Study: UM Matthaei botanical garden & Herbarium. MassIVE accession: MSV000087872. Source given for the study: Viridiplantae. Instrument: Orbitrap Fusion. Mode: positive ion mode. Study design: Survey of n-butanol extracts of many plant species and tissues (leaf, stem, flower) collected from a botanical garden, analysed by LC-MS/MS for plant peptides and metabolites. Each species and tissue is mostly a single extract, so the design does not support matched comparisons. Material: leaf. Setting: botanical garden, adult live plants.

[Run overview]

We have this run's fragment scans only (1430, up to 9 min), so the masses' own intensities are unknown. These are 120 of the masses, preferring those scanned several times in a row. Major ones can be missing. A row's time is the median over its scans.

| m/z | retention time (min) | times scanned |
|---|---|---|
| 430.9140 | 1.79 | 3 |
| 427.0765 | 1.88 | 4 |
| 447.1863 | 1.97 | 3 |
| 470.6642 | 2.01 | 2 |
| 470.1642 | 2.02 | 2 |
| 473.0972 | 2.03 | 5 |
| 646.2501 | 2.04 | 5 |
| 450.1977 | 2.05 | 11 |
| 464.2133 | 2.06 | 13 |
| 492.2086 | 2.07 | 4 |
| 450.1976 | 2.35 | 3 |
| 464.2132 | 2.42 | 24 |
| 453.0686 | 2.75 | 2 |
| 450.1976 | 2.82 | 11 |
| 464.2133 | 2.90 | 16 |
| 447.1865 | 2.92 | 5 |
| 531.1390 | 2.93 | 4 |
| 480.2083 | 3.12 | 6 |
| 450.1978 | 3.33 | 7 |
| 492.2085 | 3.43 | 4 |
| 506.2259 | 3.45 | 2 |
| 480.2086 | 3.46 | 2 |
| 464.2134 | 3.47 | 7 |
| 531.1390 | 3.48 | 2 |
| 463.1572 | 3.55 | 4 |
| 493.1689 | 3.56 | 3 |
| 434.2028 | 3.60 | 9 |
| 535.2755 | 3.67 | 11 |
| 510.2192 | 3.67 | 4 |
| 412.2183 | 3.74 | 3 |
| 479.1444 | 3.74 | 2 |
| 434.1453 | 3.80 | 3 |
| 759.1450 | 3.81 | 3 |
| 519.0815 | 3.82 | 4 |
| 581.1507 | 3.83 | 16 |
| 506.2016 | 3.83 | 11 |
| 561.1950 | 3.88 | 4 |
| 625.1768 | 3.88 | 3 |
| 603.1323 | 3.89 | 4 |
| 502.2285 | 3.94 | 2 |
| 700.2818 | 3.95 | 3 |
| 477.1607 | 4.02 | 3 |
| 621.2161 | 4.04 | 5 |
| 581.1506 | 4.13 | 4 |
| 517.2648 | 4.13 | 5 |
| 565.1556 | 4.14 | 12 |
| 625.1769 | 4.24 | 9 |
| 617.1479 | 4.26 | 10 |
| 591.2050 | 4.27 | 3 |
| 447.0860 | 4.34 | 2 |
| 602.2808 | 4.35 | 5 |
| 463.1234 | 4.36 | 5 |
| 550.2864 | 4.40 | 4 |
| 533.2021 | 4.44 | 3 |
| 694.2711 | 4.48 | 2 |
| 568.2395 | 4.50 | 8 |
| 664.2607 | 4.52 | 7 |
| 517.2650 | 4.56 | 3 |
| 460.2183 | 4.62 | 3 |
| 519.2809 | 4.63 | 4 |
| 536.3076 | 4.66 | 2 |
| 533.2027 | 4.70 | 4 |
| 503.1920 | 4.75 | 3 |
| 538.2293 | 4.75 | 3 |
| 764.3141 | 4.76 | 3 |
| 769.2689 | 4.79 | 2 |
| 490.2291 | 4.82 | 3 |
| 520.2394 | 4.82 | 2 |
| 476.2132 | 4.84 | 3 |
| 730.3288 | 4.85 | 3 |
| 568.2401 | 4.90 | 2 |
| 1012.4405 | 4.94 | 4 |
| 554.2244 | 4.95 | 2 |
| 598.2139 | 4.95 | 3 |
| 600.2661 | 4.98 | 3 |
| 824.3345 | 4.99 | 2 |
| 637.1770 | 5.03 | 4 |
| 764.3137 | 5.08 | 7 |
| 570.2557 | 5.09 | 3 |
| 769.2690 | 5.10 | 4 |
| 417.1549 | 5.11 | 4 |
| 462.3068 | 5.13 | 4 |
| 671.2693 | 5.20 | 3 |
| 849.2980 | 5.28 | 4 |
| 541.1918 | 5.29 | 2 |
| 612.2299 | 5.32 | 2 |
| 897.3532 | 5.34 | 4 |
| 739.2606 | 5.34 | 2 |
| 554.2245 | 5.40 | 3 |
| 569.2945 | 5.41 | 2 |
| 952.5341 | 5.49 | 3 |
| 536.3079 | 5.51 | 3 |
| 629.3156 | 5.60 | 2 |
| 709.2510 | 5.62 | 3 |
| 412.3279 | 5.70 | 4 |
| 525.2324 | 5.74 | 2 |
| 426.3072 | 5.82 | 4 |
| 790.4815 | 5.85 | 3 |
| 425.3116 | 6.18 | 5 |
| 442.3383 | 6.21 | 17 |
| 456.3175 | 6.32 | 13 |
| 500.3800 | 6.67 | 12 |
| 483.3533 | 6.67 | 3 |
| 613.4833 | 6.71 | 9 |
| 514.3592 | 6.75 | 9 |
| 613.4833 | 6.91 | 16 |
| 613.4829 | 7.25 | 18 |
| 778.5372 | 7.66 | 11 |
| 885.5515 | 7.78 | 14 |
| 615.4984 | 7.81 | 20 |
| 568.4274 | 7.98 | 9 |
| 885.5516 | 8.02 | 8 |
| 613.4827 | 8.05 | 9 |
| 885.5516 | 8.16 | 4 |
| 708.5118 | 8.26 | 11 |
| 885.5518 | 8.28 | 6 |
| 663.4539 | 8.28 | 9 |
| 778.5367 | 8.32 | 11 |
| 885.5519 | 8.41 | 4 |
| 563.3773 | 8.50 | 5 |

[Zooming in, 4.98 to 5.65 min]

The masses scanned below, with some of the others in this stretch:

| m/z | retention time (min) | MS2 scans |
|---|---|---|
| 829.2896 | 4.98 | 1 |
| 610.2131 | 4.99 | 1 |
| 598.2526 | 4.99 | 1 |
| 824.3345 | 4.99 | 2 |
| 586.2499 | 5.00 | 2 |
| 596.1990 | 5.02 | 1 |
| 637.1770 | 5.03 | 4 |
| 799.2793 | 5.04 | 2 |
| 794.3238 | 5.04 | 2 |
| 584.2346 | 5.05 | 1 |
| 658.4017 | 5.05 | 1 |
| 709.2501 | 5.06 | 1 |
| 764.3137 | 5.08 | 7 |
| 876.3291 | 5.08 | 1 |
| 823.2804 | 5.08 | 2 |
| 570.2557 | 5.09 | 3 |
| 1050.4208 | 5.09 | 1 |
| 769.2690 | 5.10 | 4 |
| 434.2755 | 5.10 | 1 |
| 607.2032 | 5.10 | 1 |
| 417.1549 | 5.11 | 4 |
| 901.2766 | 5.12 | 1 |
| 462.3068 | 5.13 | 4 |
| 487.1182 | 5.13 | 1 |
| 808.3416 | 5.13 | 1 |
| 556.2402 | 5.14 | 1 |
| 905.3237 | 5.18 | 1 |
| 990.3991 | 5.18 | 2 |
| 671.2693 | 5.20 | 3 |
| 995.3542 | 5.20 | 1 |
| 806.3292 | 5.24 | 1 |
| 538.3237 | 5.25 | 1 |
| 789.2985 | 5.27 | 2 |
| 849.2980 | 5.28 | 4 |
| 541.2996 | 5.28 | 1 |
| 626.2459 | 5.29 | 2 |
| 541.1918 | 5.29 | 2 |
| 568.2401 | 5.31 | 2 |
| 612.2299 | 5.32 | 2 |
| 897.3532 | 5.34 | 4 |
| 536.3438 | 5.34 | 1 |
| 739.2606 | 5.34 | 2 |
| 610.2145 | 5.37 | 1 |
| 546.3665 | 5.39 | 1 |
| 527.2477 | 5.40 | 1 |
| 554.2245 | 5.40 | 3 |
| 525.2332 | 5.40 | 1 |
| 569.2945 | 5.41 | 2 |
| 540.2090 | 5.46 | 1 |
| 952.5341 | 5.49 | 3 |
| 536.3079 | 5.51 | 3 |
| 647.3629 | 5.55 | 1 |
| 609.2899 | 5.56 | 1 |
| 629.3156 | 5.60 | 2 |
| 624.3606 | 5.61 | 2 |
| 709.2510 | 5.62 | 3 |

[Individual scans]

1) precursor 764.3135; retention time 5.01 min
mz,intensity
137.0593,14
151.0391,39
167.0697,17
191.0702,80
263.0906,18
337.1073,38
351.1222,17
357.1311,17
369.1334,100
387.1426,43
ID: [M+NH4]+ of C37H46O16; a weak lead is COc1cc(C2OC(c3cc(OC)c(OC(CO)C(O)c4ccc(OC5OC(CO)C(O)C(O)C5O)c(OC)c4)c(OC)c3)C3COCC23)ccc1O or something close to it. Estimated probability 0.52. Likely class: Lignan glycosides.
Annotated peaks:
  m/z 369.1334 C21H21O6+
  m/z 351.1222 C21H19O5+
  m/z 337.1073 C20H17O5+
  m/z 263.0906 C14H15O5+
  m/z 191.0702 C11H11O3+
  m/z 167.0697 C9H11O3+
  m/z 151.0391 C8H7O3+
  m/z 137.0593 C8H9O2+

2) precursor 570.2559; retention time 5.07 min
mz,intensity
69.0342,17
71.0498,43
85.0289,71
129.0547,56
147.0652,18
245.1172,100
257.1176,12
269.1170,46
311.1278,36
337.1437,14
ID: Likely formula C27H36O12 ([M+NH4]+, ion C27H40NO12+). Estimated probability 1.00.
Annotated peaks:
  m/z 311.1278 C19H19O4+
  m/z 269.1170 C17H17O3+
  m/z 257.1176 C16H17O3+
  m/z 245.1172 C15H17O3+
  m/z 147.0652 C6H11O4+
  m/z 129.0547 C6H9O3+
  m/z 85.0289 C4H5O2+
  m/z 71.0498 C4H7O+
  m/z 69.0342 C4H5O+

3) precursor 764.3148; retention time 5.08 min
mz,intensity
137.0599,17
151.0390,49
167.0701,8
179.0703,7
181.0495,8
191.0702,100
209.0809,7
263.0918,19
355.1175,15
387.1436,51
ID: [M+NH4]+ of C37H46O16; a weak lead is COc1cc(C2OC(c3cc(OC)c(OC(CO)C(O)c4ccc(OC5OC(CO)C(O)C(O)C5O)c(OC)c4)c(OC)c3)C3COCC23)ccc1O or something close to it. Estimated probability 0.52. Likely class: Lignan glycosides.
Annotated peaks:
  m/z 387.1436 C21H23O7+
  m/z 355.1175 C20H19O6+
  m/z 263.0918 C14H15O5+
  m/z 209.0809 C11H13O4+
  m/z 191.0702 C11H11O3+
  m/z 181.0495 C9H9O4+
  m/z 179.0703 C10H11O3+
  m/z 167.0701 C9H11O3+
  m/z 151.0390 C8H7O3+
  m/z 137.0599 C8H9O2+

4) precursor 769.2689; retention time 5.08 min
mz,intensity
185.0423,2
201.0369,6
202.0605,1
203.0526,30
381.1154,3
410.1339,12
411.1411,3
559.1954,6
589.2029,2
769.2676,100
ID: Appears at about the same time as scan 1, and together they fit one molecule, C37H46O16, as [M+NH4]+ there and [M+Na]+ here. The ion is then C37H46NaO16+.
Annotated peaks:
  m/z 769.2676 C37H46NaO16+ precursor
  m/z 589.2029 C31H34NaO10+ (loss of C6H12O6)
  m/z 559.1954 C30H32NaO9+
  m/z 411.1411 C21H24NaO7+
  m/z 410.1339 C21H23NaO7+•
  m/z 381.1154 C16H22NaO9+
  m/z 203.0526 C6H12NaO6+
  m/z 201.0369 C6H10NaO6+
  m/z 185.0423 C6H10NaO5+

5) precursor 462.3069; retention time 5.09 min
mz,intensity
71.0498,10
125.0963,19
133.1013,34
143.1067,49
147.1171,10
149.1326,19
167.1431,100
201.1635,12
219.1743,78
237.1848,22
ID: Likely formula C23H40O8 ([M+NH4]+, ion C23H44NO8+). Estimated probability 0.81.
Annotated peaks:
  m/z 237.1848 C15H25O2+
  m/z 219.1743 C15H23O+
  m/z 201.1635 C15H21+
  m/z 167.1431 C11H19O+
  m/z 149.1326 C11H17+
  m/z 147.1171 C11H15+
  m/z 143.1067 C8H15O2+
  m/z 133.1013 C10H13+
  m/z 125.0963 C8H13O+
  m/z 71.0498 C4H7O+

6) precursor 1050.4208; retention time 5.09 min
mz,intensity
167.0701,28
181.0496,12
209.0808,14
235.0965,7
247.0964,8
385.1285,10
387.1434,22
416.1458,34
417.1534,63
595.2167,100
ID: Likely formula C50H64O23 ([M+NH4]+, ion C50H68NO23+). Estimated probability 0.88. Likely class: Lignan glycosides.
Annotated peaks:
  m/z 595.2167 C32H35O11+
  m/z 417.1534 C22H25O8+
  m/z 416.1458 C22H24O8+•
  m/z 387.1434 C21H23O7+
  m/z 385.1285 C21H21O7+
  m/z 247.0964 C14H15O4+
  m/z 235.0965 C13H15O4+
  m/z 209.0808 C11H13O4+
  m/z 181.0496 C9H9O4+
  m/z 167.0701 C9H11O3+

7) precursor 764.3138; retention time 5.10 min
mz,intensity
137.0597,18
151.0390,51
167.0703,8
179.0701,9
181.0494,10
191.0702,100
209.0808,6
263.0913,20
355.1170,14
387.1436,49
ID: [M+NH4]+ of C37H46O16; a weak lead is COc1cc(C2OC(c3cc(OC)c(OC(CO)C(O)c4ccc(OC5OC(CO)C(O)C(O)C5O)c(OC)c4)c(OC)c3)C3COCC23)ccc1O or something close to it. Estimated probability 0.52.
Annotated peaks:
  m/z 387.1436 C21H23O7+
  m/z 355.1170 C20H19O6+
  m/z 263.0913 C14H15O5+
  m/z 209.0808 C11H13O4+
  m/z 191.0702 C11H11O3+
  m/z 181.0494 C9H9O4+
  m/z 179.0701 C10H11O3+
  m/z 167.0703 C9H11O3+
  m/z 151.0390 C8H7O3+
  m/z 137.0597 C8H9O2+

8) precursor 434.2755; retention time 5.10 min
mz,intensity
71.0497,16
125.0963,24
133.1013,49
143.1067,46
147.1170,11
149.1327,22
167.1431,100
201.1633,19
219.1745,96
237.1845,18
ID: Likely formula C21H36O8 ([M+NH4]+, ion C21H40NO8+). Estimated probability 0.99.
Annotated peaks:
  m/z 237.1845 C15H25O2+ (loss of C6H15NO6)
  m/z 219.1745 C15H23O+
  m/z 201.1633 C15H21+
  m/z 167.1431 C11H19O+
  m/z 149.1327 C11H17+
  m/z 147.1170 C11H15+
  m/z 143.1067 C8H15O2+
  m/z 133.1013 C10H13+
  m/z 125.0963 C8H13O+
  m/z 71.0497 C4H7O+

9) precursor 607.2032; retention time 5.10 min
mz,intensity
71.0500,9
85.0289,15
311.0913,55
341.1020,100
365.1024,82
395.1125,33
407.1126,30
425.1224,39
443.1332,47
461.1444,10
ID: [M+H]+ of embinin (C29H34O14); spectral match. COc1ccc(-c2cc(=O)c3c(O)c(C4OC(CO)C(O)C(O)C4OC4OC(C)C(O)C(O)C4O)c(OC)cc3o2)cc1 Stereochemistry is not determined. (Flavonoids).
Annotated peaks:
  m/z 443.1332 C23H23O9+ (loss of C6H12O5)
  m/z 425.1224 C23H21O8+ (loss of C6H14O6)
  m/z 395.1125 C22H19O7+
  m/z 365.1024 C21H17O6+
  m/z 341.1020 C19H17O6+
  m/z 311.0913 C18H15O5+
  m/z 85.0289 C4H5O2+
  m/z 71.0500 C4H7O+

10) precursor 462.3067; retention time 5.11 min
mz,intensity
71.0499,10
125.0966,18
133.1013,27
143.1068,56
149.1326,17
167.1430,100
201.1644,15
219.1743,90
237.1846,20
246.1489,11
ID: Likely formula C23H40O8 ([M+NH4]+, ion C23H44NO8+). Estimated probability 0.81.
Annotated peaks:
  m/z 246.1489 C15H20NO2+
  m/z 237.1846 C15H25O2+
  m/z 219.1743 C15H23O+
  m/z 201.1644 C15H21+
  m/z 167.1430 C11H19O+
  m/z 149.1326 C11H17+
  m/z 143.1068 C8H15O2+
  m/z 133.1013 C10H13+
  m/z 125.0966 C8H13O+
  m/z 71.0499 C4H7O+

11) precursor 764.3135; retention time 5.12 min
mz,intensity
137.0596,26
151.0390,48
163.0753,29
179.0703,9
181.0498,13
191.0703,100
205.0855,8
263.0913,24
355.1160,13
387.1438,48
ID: [M+NH4]+ of C37H46O16; a weak lead is COc1cc(C2OC(c3cc(OC)c(OC(CO)C(O)c4ccc(OC5OC(CO)C(O)C(O)C5O)c(OC)c4)c(OC)c3)C3COCC23)ccc1O or something close to it. Estimated probability 0.52.
Annotated peaks:
  m/z 387.1438 C21H23O7+
  m/z 263.0913 C14H15O5+
  m/z 205.0855 C12H13O3+
  m/z 191.0703 C11H11O3+
  m/z 181.0498 C9H9O4+
  m/z 179.0703 C10H11O3+
  m/z 163.0753 C10H11O2+
  m/z 151.0390 C8H7O3+
  m/z 137.0596 C8H9O2+

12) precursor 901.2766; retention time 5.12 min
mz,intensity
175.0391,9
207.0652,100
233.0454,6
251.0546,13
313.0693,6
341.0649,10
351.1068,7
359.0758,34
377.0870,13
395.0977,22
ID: Ion formula probably C43H49O21+. Estimated probability 0.63.
Ranked candidates for C43H48O21 [M+H]+:
  1-Sinapoyl-2,2'-diferuloylgentiobiose, COc1cc(C=CC(=O)OC2C(OCC3OC(OC(=O)C=Cc4cc(OC)c(O)c(OC)c4)C(OC(=O)C=Cc4ccc(O)c(OC)c4)C(O)C3O)OC(CO)C(O)C2O)ccc1O (0.12)
  COc1cc(C=CC(=O)OC2C(OC(=O)C=Cc3cc(OC)c(O)c(OC)c3)OC(COC3OC(CO)C(O)C(OC(=O)C=Cc4ccc(O)c(OC)c4)C3O)C(O)C2O)ccc1O (0.03)
  none of these (0.85)
Annotated peaks:
  m/z 395.0977 C18H19O10+
  m/z 377.0870 C18H17O9+
  m/z 359.0758 C18H15O8+
  m/z 351.1068 C17H19O8+
  m/z 341.0649 C18H13O7+
  m/z 251.0546 C12H11O6+
  m/z 233.0454 C12H9O5+
  m/z 207.0652 C11H11O4+
  m/z 175.0391 C10H7O3+

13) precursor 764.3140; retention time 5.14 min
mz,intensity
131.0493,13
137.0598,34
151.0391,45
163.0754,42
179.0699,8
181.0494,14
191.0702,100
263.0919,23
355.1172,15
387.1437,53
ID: [M+NH4]+ of C37H46O16; a weak lead is COc1cc(C2OC(c3cc(OC)c(OC(CO)C(O)c4ccc(OC5OC(CO)C(O)C(O)C5O)c(OC)c4)c(OC)c3)C3COCC23)ccc1O or something close to it. Estimated probability 0.52.
Annotated peaks:
  m/z 387.1437 C21H23O7+
  m/z 355.1172 C20H19O6+
  m/z 263.0919 C14H15O5+
  m/z 191.0702 C11H11O3+
  m/z 181.0494 C9H9O4+
  m/z 179.0699 C10H11O3+
  m/z 163.0754 C10H11O2+
  m/z 151.0391 C8H7O3+
  m/z 137.0598 C8H9O2+
  m/z 131.0493 C9H7O+

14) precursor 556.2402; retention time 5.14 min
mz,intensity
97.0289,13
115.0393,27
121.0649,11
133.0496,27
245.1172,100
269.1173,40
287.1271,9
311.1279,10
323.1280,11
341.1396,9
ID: Likely formula C26H34O12 ([M+NH4]+, ion C26H38NO12+). Estimated probability 0.97. Likely class: Stilbenes.
Annotated peaks:
  m/z 287.1271 C17H19O4+
  m/z 269.1173 C17H17O3+
  m/z 245.1172 C15H17O3+
  m/z 133.0496 C5H9O4+
  m/z 121.0649 C8H9O+
  m/z 115.0393 C5H7O3+
  m/z 97.0289 C5H5O2+

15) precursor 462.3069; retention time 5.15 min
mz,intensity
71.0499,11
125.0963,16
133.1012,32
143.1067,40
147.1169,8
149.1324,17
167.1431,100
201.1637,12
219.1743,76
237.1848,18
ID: Likely formula C23H40O8 ([M+NH4]+, ion C23H44NO8+). Estimated probability 0.81.
Annotated peaks:
  m/z 237.1848 C15H25O2+
  m/z 219.1743 C15H23O+
  m/z 201.1637 C15H21+
  m/z 167.1431 C11H19O+
  m/z 149.1324 C11H17+
  m/z 147.1169 C11H15+
  m/z 143.1067 C8H15O2+
  m/z 133.1012 C10H13+
  m/z 125.0963 C8H13O+
  m/z 71.0499 C4H7O+

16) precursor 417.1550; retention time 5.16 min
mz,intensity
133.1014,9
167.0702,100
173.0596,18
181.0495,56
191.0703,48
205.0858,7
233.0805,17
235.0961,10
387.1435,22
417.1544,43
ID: Ion formula C22H25O8+; adduct and structure open. Estimated probability 1.00. Likely class: Furanoid lignans.
Annotated peaks:
  m/z 417.1544 C22H25O8+ precursor
  m/z 387.1435 C21H23O7+ (loss of CH2O)
  m/z 235.0961 C13H15O4+ (loss of C9H10O4)
  m/z 233.0805 C13H13O4+ (loss of C9H12O4)
  m/z 205.0858 C12H13O3+
  m/z 191.0703 C11H11O3+
  m/z 181.0495 C9H9O4+
  m/z 173.0596 C11H9O2+
  m/z 167.0702 C9H11O3+
  m/z 133.1014 C10H13+

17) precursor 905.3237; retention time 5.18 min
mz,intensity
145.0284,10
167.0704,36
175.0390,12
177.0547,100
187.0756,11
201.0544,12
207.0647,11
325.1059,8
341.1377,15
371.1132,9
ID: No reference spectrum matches. Formula: undetermined. Small ions: 167.0704 C9H11O3+.

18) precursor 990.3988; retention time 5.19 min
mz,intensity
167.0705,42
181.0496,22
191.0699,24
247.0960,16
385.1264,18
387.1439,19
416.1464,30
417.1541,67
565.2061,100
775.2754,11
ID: Likely formula C48H60O21 ([M+NH4]+, ion C48H64NO21+). Estimated probability 0.94. Likely class: Lignan glycosides.
Annotated peaks:
  m/z 565.2061 C31H33O10+
  m/z 417.1541 C22H25O8+
  m/z 416.1464 C22H24O8+•
  m/z 387.1439 C21H23O7+
  m/z 247.0960 C14H15O4+
  m/z 191.0699 C11H11O3+
  m/z 181.0496 C9H9O4+
  m/z 167.0705 C9H11O3+

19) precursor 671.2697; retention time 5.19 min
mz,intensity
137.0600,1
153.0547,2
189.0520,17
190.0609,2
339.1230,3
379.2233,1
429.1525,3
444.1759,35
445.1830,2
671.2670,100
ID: Likely formula C33H44O13 ([M+Na]+, ion C33H44NaO13+). Estimated probability 0.92.
Annotated peaks:
  m/z 671.2670 C33H44NaO13+ precursor
  m/z 445.1830 C22H30NaO8+
  m/z 444.1759 C22H29NaO8+•
  m/z 429.1525 C21H26NaO8+
  m/z 339.1230 C20H19O5+
  m/z 189.0520 C9H10NaO3+
  m/z 153.0547 C8H9O3+

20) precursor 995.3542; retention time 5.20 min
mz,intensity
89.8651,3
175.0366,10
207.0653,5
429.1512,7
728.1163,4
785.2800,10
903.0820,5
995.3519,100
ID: Comes out with scan 18, and together they fit one molecule, C48H60O21, as [M+NH4]+ there and [M+Na]+ here. The ion is then C48H60NaO21+.
Annotated peaks:
  m/z 995.3519 C48H60NaO21+ precursor
  m/z 785.2800 C41H46NaO14+
  m/z 429.1512 C21H26NaO8+
  m/z 207.0653 C11H11O4+
  m/z 175.0366 C8H8NaO3+

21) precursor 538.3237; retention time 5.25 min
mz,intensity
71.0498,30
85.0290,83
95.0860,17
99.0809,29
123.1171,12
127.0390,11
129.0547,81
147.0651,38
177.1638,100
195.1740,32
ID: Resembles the [M+NH4]+ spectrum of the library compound (CC(O)C=CC1C(C)CC(OC2OC(COC3OCC(O)(CO)C3O)C(O)C(O)C2O)CC1(C)C, m/z 524.3065); the precursor differs by +CH2. Formula C25H44O11, [M+NH4]+. Treat the relationship as a lead only.
Annotated peaks:
  m/z 195.1740 C13H23O+
  m/z 177.1638 C13H21+
  m/z 147.0651 C6H11O4+
  m/z 129.0547 C6H9O3+
  m/z 127.0390 C6H7O3+
  m/z 123.1171 C9H15+
  m/z 95.0860 C7H11+
  m/z 85.0290 C4H5O2+
  m/z 71.0498 C4H7O+

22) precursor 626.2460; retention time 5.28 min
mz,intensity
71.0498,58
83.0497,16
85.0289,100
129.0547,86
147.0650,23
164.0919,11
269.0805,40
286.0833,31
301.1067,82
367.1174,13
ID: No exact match. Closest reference: Hexopyranoside, 3,4-dimethoxyphenyl 6-O-(6-deoxy-alpha-L-mannopyranosyl)-, COc1ccc(OC2OC(COC3OC(C)C(O)C(O)C3O)C(O)C(O)C2O)cc1OC ([M+NH4]+ 480.2076), shifted by +146.0368 (+C9H6O2). So [M+NH4]+ of C29H36O14. The link is tentative.
Annotated peaks:
  m/z 301.1067 C17H17O5+
  m/z 286.0833 C16H14O5+•
  m/z 269.0805 C16H13O4+
  m/z 164.0919 C6H14NO4+
  m/z 147.0650 C6H11O4+
  m/z 129.0547 C6H9O3+
  m/z 85.0289 C4H5O2+
  m/z 83.0497 C5H7O+
  m/z 71.0498 C4H7O+

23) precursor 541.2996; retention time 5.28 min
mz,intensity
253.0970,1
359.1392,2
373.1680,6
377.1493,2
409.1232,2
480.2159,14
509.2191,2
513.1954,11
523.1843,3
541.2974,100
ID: Ion formula probably C26H46NaO10+. Another ion of the same compound would help confirm this.

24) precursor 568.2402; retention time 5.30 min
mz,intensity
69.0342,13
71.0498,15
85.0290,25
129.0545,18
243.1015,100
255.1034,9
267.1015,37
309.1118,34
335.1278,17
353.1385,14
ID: [M+NH4]+ of C27H34O12; a weak lead is COc1cc(C=Cc2ccc(O)cc2)cc(OC2OC(COC3OC(C)C(O)C(O)C3O)C(O)C(O)C2O)c1 or something close to it. Estimated probability 0.52. Likely class: Stilbenes.
Annotated peaks:
  m/z 309.1118 C19H17O4+
  m/z 267.1015 C17H15O3+
  m/z 243.1015 C15H15O3+
  m/z 129.0545 C6H9O3+
  m/z 85.0290 C4H5O2+
  m/z 71.0498 C4H7O+
  m/z 69.0342 C4H5O+

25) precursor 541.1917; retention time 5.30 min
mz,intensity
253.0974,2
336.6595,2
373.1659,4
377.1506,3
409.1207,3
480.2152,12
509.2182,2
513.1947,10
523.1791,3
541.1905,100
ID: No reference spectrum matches. Formula: undetermined.

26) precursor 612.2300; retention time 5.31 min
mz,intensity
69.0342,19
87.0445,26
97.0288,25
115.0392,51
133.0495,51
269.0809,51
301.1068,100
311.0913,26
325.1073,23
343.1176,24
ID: Likely formula C28H34O14 ([M+NH4]+, ion C28H38NO14+). Estimated probability 0.97.
Annotated peaks:
  m/z 343.1176 C19H19O6+
  m/z 325.1073 C19H17O5+
  m/z 311.0913 C18H15O5+
  m/z 301.1068 C17H17O5+
  m/z 269.0809 C16H13O4+
  m/z 133.0495 C5H9O4+
  m/z 115.0392 C5H7O3+
  m/z 97.0288 C5H5O2+
  m/z 87.0445 C4H7O2+
  m/z 69.0342 C4H5O+

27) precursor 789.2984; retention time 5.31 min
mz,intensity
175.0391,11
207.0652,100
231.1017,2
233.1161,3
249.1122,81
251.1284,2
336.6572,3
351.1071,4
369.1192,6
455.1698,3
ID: Ion formula C39H49O17+; adduct and structure open. Estimated probability 1.00. Likely class: Lignan glycosides.
Annotated peaks:
  m/z 369.1192 C17H21O9+
  m/z 249.1122 C14H17O4+
  m/z 207.0652 C11H11O4+
  m/z 175.0391 C10H7O3+

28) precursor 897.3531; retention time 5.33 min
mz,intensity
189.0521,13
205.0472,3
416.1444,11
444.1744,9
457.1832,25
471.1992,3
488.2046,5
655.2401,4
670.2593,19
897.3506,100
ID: Likely formula C44H58O18 ([M+Na]+, ion C44H58NaO18+). Estimated probability 0.80.
Ranked candidates for C44H58O18 [M+Na]+:
  COc1cc(C(O)C(CO)Oc2c(OC)cc(CC(CO)C(CO)Cc3cc(OC)c(OC(CO)C(O)c4cc(OC)c(O)c(OC)c4)c(OC)c3)cc2OC)cc(OC)c1O (in silico) (0.19)
  none of these (0.81)
Annotated peaks:
  m/z 897.3506 C44H58NaO18+ precursor
  m/z 670.2593 C33H43NaO13+•
  m/z 488.2046 C26H32O9+•
  m/z 471.1992 C24H32NaO8+
  m/z 457.1832 C23H30NaO8+
  m/z 444.1744 C22H29NaO8+•
  m/z 416.1444 C20H25NaO8+•
  m/z 205.0472 C9H10NaO4+
  m/z 189.0521 C9H10NaO3+

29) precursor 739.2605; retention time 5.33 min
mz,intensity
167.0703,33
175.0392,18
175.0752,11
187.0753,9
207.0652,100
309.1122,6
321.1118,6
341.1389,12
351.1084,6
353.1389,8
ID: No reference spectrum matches. Candidate ion formulas, none certain: C38H43O15+ 0.75. If right, neutral C38H42O15, [M+H]+. If C38H43O15+: fragments: 353.1389 C21H21O5+, 351.1084 C17H19O8+, 341.1389 C20H21O5+, 321.1118 C20H17O4+, 309.1122 C19H17O4+, 207.0652 C11H11O4+, 187.0753 C12H11O2+, 175.0752 C11H11O2+, 175.0392 C10H7O3+, 167.0703 C9H11O3+.

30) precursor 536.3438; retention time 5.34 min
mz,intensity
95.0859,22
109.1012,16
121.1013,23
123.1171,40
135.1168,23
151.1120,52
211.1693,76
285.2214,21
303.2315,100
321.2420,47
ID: Ion formula probably C26H50NO10+. Estimated probability 0.54.
Annotated peaks:
  m/z 285.2214 C20H29O+
  m/z 211.1693 C13H23O2+
  m/z 151.1120 C10H15O+
  m/z 135.1168 C10H15+
  m/z 123.1171 C9H15+
  m/z 121.1013 C9H13+
  m/z 109.1012 C8H13+
  m/z 95.0859 C7H11+

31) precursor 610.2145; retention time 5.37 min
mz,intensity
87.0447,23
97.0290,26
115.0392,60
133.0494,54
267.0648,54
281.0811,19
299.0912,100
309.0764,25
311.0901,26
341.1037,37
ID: Ion formula probably C28H36NO14+. Estimated probability 0.79.
Annotated peaks:
  m/z 309.0764 C18H13O5+
  m/z 299.0912 C17H15O5+
  m/z 281.0811 C17H13O4+
  m/z 267.0648 C16H11O4+
  m/z 133.0494 C5H9O4+
  m/z 115.0392 C5H7O3+
  m/z 97.0290 C5H5O2+
  m/z 87.0447 C4H7O2+

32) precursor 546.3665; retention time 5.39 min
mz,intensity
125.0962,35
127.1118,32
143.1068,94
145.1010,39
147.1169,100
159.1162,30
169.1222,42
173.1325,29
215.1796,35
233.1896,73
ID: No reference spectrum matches. Formula: undetermined. Small ions: 173.1325 C13H17+, 169.1222 C10H17O2+, 147.1169 C11H15+, 145.1010 C11H13+, 143.1068 C8H15O2+, 127.1118 C8H15O+, 125.0962 C8H13O+.

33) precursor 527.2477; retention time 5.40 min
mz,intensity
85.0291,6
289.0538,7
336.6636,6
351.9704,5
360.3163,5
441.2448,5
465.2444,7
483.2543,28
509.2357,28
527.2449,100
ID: Ion formula probably C24H40NaO11+. A better scan would help confirm this.

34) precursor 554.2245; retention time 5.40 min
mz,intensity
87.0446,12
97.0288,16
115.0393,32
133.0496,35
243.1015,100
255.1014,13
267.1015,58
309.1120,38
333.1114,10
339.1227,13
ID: Likely formula C26H32O12 ([M+NH4]+, ion C26H36NO12+). Estimated probability 0.95. Likely class: Stilbenes.
Annotated peaks:
  m/z 267.1015 C17H15O3+
  m/z 255.1014 C16H15O3+
  m/z 243.1015 C15H15O3+
  m/z 133.0496 C5H9O4+
  m/z 115.0393 C5H7O3+
  m/z 97.0288 C5H5O2+
  m/z 87.0446 C4H7O2+

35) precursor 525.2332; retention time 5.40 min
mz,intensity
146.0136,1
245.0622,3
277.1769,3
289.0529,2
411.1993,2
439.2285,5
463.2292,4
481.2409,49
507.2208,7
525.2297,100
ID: Likely formula C24H38O11 ([M+Na]+, ion C24H38NaO11+). Estimated probability 0.90.
Annotated peaks:
  m/z 525.2297 C24H38NaO11+ precursor
  m/z 507.2208 C24H36NaO10+ (loss of H2O)
  m/z 481.2409 C23H38NaO9+ (loss of CO2)
  m/z 463.2292 C23H36NaO8+ (loss of CH2O3)
  m/z 411.1993 C19H32NaO8+ (loss of C5H6O3)
  m/z 277.1769 C15H26NaO3+

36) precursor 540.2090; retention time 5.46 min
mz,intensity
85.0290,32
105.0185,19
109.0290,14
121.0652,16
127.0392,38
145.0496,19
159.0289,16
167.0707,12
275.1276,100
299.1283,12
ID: Likely formula C25H30O12 ([M+NH4]+, ion C25H34NO12+). Estimated probability 0.97.
Annotated peaks:
  m/z 299.1283 C18H19O4+
  m/z 275.1276 C16H19O4+
  m/z 167.0707 C9H11O3+
  m/z 159.0289 C6H7O5+
  m/z 145.0496 C6H9O4+
  m/z 127.0392 C6H7O3+
  m/z 121.0652 C8H9O+
  m/z 109.0290 C6H5O2+
  m/z 105.0185 C3H5O4+
  m/z 85.0290 C4H5O2+

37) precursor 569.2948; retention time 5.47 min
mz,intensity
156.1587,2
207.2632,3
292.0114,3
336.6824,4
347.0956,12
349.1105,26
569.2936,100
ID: Ion formula probably C29H45O11+. A better scan would help confirm this.

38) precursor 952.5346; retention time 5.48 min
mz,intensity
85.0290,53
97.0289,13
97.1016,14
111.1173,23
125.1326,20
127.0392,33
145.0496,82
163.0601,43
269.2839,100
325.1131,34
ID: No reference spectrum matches. Formula: undetermined. Small ions: 163.0601 C6H11O5+, 145.0496 C6H9O4+, 127.0392 C6H7O3+, 125.1326 C9H17+, 111.1173 C8H15+, 97.1016 C7H13+, 97.0289 C5H5O2+, 85.0290 C4H5O2+. Commonly read as 163.0601 (hexose oxonium), though other structures fit.

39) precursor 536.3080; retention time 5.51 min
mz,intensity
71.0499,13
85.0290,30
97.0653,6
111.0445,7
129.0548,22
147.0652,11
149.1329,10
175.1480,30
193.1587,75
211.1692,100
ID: Likely formula C25H42O11 ([M+NH4]+, ion C25H46NO11+). Estimated probability 0.95.
Annotated peaks:
  m/z 211.1692 C13H23O2+
  m/z 193.1587 C13H21O+
  m/z 175.1480 C13H19+
  m/z 149.1329 C11H17+
  m/z 147.0652 C6H11O4+
  m/z 129.0548 C6H9O3+
  m/z 111.0445 C6H7O2+
  m/z 97.0653 C6H9O+
  m/z 85.0290 C4H5O2+
  m/z 71.0499 C4H7O+

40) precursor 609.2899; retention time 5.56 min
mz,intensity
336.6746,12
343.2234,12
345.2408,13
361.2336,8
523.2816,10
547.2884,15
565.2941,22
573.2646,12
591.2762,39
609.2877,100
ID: Likely formula C29H46O12 ([M+Na]+, ion C29H46NaO12+). Estimated probability 0.95.
Annotated peaks:
  m/z 609.2877 C29H46NaO12+ precursor
  m/z 591.2762 C29H44NaO11+ (loss of H2O)
  m/z 547.2884 C28H44NaO9+ (loss of CH2O3)
  m/z 345.2408 C20H34NaO3+
  m/z 343.2234 C20H32NaO3+

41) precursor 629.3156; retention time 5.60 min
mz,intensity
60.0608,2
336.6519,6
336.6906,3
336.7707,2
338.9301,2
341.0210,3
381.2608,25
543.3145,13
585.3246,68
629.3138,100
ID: Ion formula probably C29H50NaO13+. A better scan would help confirm this. Estimated probability 0.72.
Annotated peaks:
  m/z 629.3138 C29H50NaO13+ precursor
  m/z 585.3246 C28H50NaO11+ (loss of CO2)
  m/z 543.3145 C26H48NaO10+ (loss of C3H2O3)
  m/z 381.2608 C20H38NaO5+

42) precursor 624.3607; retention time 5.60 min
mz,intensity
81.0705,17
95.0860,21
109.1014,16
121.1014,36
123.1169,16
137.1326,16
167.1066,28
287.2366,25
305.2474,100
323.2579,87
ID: Ion formula probably C29H54NO13+. Another ion of the same compound would help confirm this. Estimated probability 0.58.
Annotated peaks:
  m/z 323.2579 C20H35O3+
  m/z 305.2474 C20H33O2+
  m/z 287.2366 C20H31O+
  m/z 167.1066 C10H15O2+
  m/z 137.1326 C10H17+
  m/z 123.1169 C9H15+
  m/z 121.1014 C9H13+
  m/z 109.1014 C8H13+
  m/z 95.0860 C7H11+
  m/z 81.0705 C6H9+

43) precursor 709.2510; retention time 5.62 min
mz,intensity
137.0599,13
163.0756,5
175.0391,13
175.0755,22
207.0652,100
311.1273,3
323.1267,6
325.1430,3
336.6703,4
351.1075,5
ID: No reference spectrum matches. Candidate ion formulas, none certain: C38H37N4O10+ 0.12. Small ions: 137.0599 C8H9O2+.

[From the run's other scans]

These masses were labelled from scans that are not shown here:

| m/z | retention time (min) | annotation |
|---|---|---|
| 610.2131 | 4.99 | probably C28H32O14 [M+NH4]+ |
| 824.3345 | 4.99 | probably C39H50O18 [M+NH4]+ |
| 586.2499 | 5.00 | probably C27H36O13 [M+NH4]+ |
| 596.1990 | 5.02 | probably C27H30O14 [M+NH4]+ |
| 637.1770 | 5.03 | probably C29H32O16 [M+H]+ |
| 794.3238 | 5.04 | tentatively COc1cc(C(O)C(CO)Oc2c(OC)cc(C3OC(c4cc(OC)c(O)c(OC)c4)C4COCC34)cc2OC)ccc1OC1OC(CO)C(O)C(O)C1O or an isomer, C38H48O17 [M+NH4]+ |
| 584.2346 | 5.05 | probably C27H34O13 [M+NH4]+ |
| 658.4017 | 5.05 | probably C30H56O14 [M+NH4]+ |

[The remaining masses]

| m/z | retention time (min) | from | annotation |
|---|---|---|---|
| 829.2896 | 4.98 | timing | probably [M+Na]+ of the molecule that gives 824.3345 (C39H50O18) |
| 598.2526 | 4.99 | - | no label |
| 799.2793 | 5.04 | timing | probably [M+Na]+ of the molecule that gives 794.3238 (C38H48O17) |
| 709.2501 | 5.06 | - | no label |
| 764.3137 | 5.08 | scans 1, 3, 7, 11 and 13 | tentatively COc1cc(C2OC(c3cc(OC)c(OC(CO)C(O)c4ccc(OC5OC(CO)C(O)C(O)C5O)c(OC)c4)c(OC)c3)C3COCC23)ccc1O or an isomer, C37H46O16 [M+NH4]+ |
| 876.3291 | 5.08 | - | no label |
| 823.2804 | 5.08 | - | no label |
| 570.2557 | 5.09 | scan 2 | probably C27H36O12 [M+NH4]+ |
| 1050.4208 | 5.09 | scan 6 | probably C50H64O23 [M+NH4]+ |
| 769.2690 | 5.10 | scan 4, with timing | probably [M+Na]+ of the molecule that gives 764.3137 (C37H46O16) |
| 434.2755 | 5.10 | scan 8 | probably C21H36O8 [M+NH4]+ |
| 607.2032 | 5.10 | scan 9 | putatively embinin or an isomer, C29H34O14 [M+H]+ |
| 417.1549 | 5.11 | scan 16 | C22H25O8+ |
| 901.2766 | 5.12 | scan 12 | tentatively C43H49O21+ |
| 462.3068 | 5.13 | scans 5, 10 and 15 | probably C23H40O8 [M+NH4]+ |
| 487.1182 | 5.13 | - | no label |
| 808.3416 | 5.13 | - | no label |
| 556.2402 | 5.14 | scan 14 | probably C26H34O12 [M+NH4]+ |
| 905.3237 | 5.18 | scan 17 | no label |
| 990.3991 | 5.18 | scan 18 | probably C48H60O21 [M+NH4]+ |
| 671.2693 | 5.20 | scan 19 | probably C33H44O13 [M+Na]+ |
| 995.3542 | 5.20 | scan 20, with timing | probably [M+Na]+ of the molecule that gives 990.3991 (C48H60O21) |
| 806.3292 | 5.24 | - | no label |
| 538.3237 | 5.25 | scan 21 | probably C25H44O11 [M+NH4]+ |
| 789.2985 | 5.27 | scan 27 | C39H49O17+ |
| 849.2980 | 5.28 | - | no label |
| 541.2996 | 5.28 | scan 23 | tentatively C26H46NaO10+ |
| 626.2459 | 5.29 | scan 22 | probably C29H36O14 [M+NH4]+ |
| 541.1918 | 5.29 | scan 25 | no label |
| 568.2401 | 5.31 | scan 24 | tentatively COc1cc(C=Cc2ccc(O)cc2)cc(OC2OC(COC3OC(C)C(O)C(O)C3O)C(O)C(O)C2O)c1 or an isomer, C27H34O12 [M+NH4]+ |
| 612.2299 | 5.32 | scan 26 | probably C28H34O14 [M+NH4]+ |
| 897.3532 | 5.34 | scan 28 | probably C44H58O18 [M+Na]+ |
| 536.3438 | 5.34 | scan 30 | tentatively C26H50NO10+ |
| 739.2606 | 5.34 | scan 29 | no label |
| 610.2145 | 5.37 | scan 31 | tentatively C28H36NO14+ |
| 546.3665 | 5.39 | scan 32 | no label |
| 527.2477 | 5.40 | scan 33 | tentatively C24H40NaO11+ |
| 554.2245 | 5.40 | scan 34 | probably C26H32O12 [M+NH4]+ |
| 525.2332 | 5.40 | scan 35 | probably C24H38O11 [M+Na]+ |
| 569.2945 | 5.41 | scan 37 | tentatively C29H45O11+ |
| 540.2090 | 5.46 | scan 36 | probably C25H30O12 [M+NH4]+ |
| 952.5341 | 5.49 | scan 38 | no label |
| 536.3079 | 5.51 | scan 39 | probably C25H42O11 [M+NH4]+ |
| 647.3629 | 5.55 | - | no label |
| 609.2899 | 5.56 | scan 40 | probably C29H46O12 [M+Na]+ |
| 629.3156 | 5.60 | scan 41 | tentatively C29H50NaO13+ |
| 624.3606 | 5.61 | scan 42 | tentatively C29H54NO13+ |
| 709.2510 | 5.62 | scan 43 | no label |

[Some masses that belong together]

- At 4.99 min, 2 masses probably come from one molecule, C39H50O18: 824.3345 [M+NH4]+ and 829.2896 [M+Na]+.
- At 5.04 min, 2 masses probably come from one molecule, tentatively COc1cc(C(O)C(CO)Oc2c(OC)cc(C3OC(c4cc(OC)c(O)c(OC)c4)C4COCC34)cc2OC)ccc1OC1OC(CO)C(O)C(O)C1O or an isomer (C38H48O17): 794.3238 [M+NH4]+ and 799.2793 [M+Na]+.
- At 5.08 min, 2 masses probably come from one molecule, tentatively COc1cc(C2OC(c3cc(OC)c(OC(CO)C(O)c4ccc(OC5OC(CO)C(O)C(O)C5O)c(OC)c4)c(OC)c3)C3COCC23)ccc1O or an isomer (C37H46O16): 764.3137 [M+NH4]+ and 769.2690 [M+Na]+.
- At 5.18 min, 2 masses probably come from one molecule, C48H60O21: 990.3991 [M+NH4]+ and 995.3542 [M+Na]+.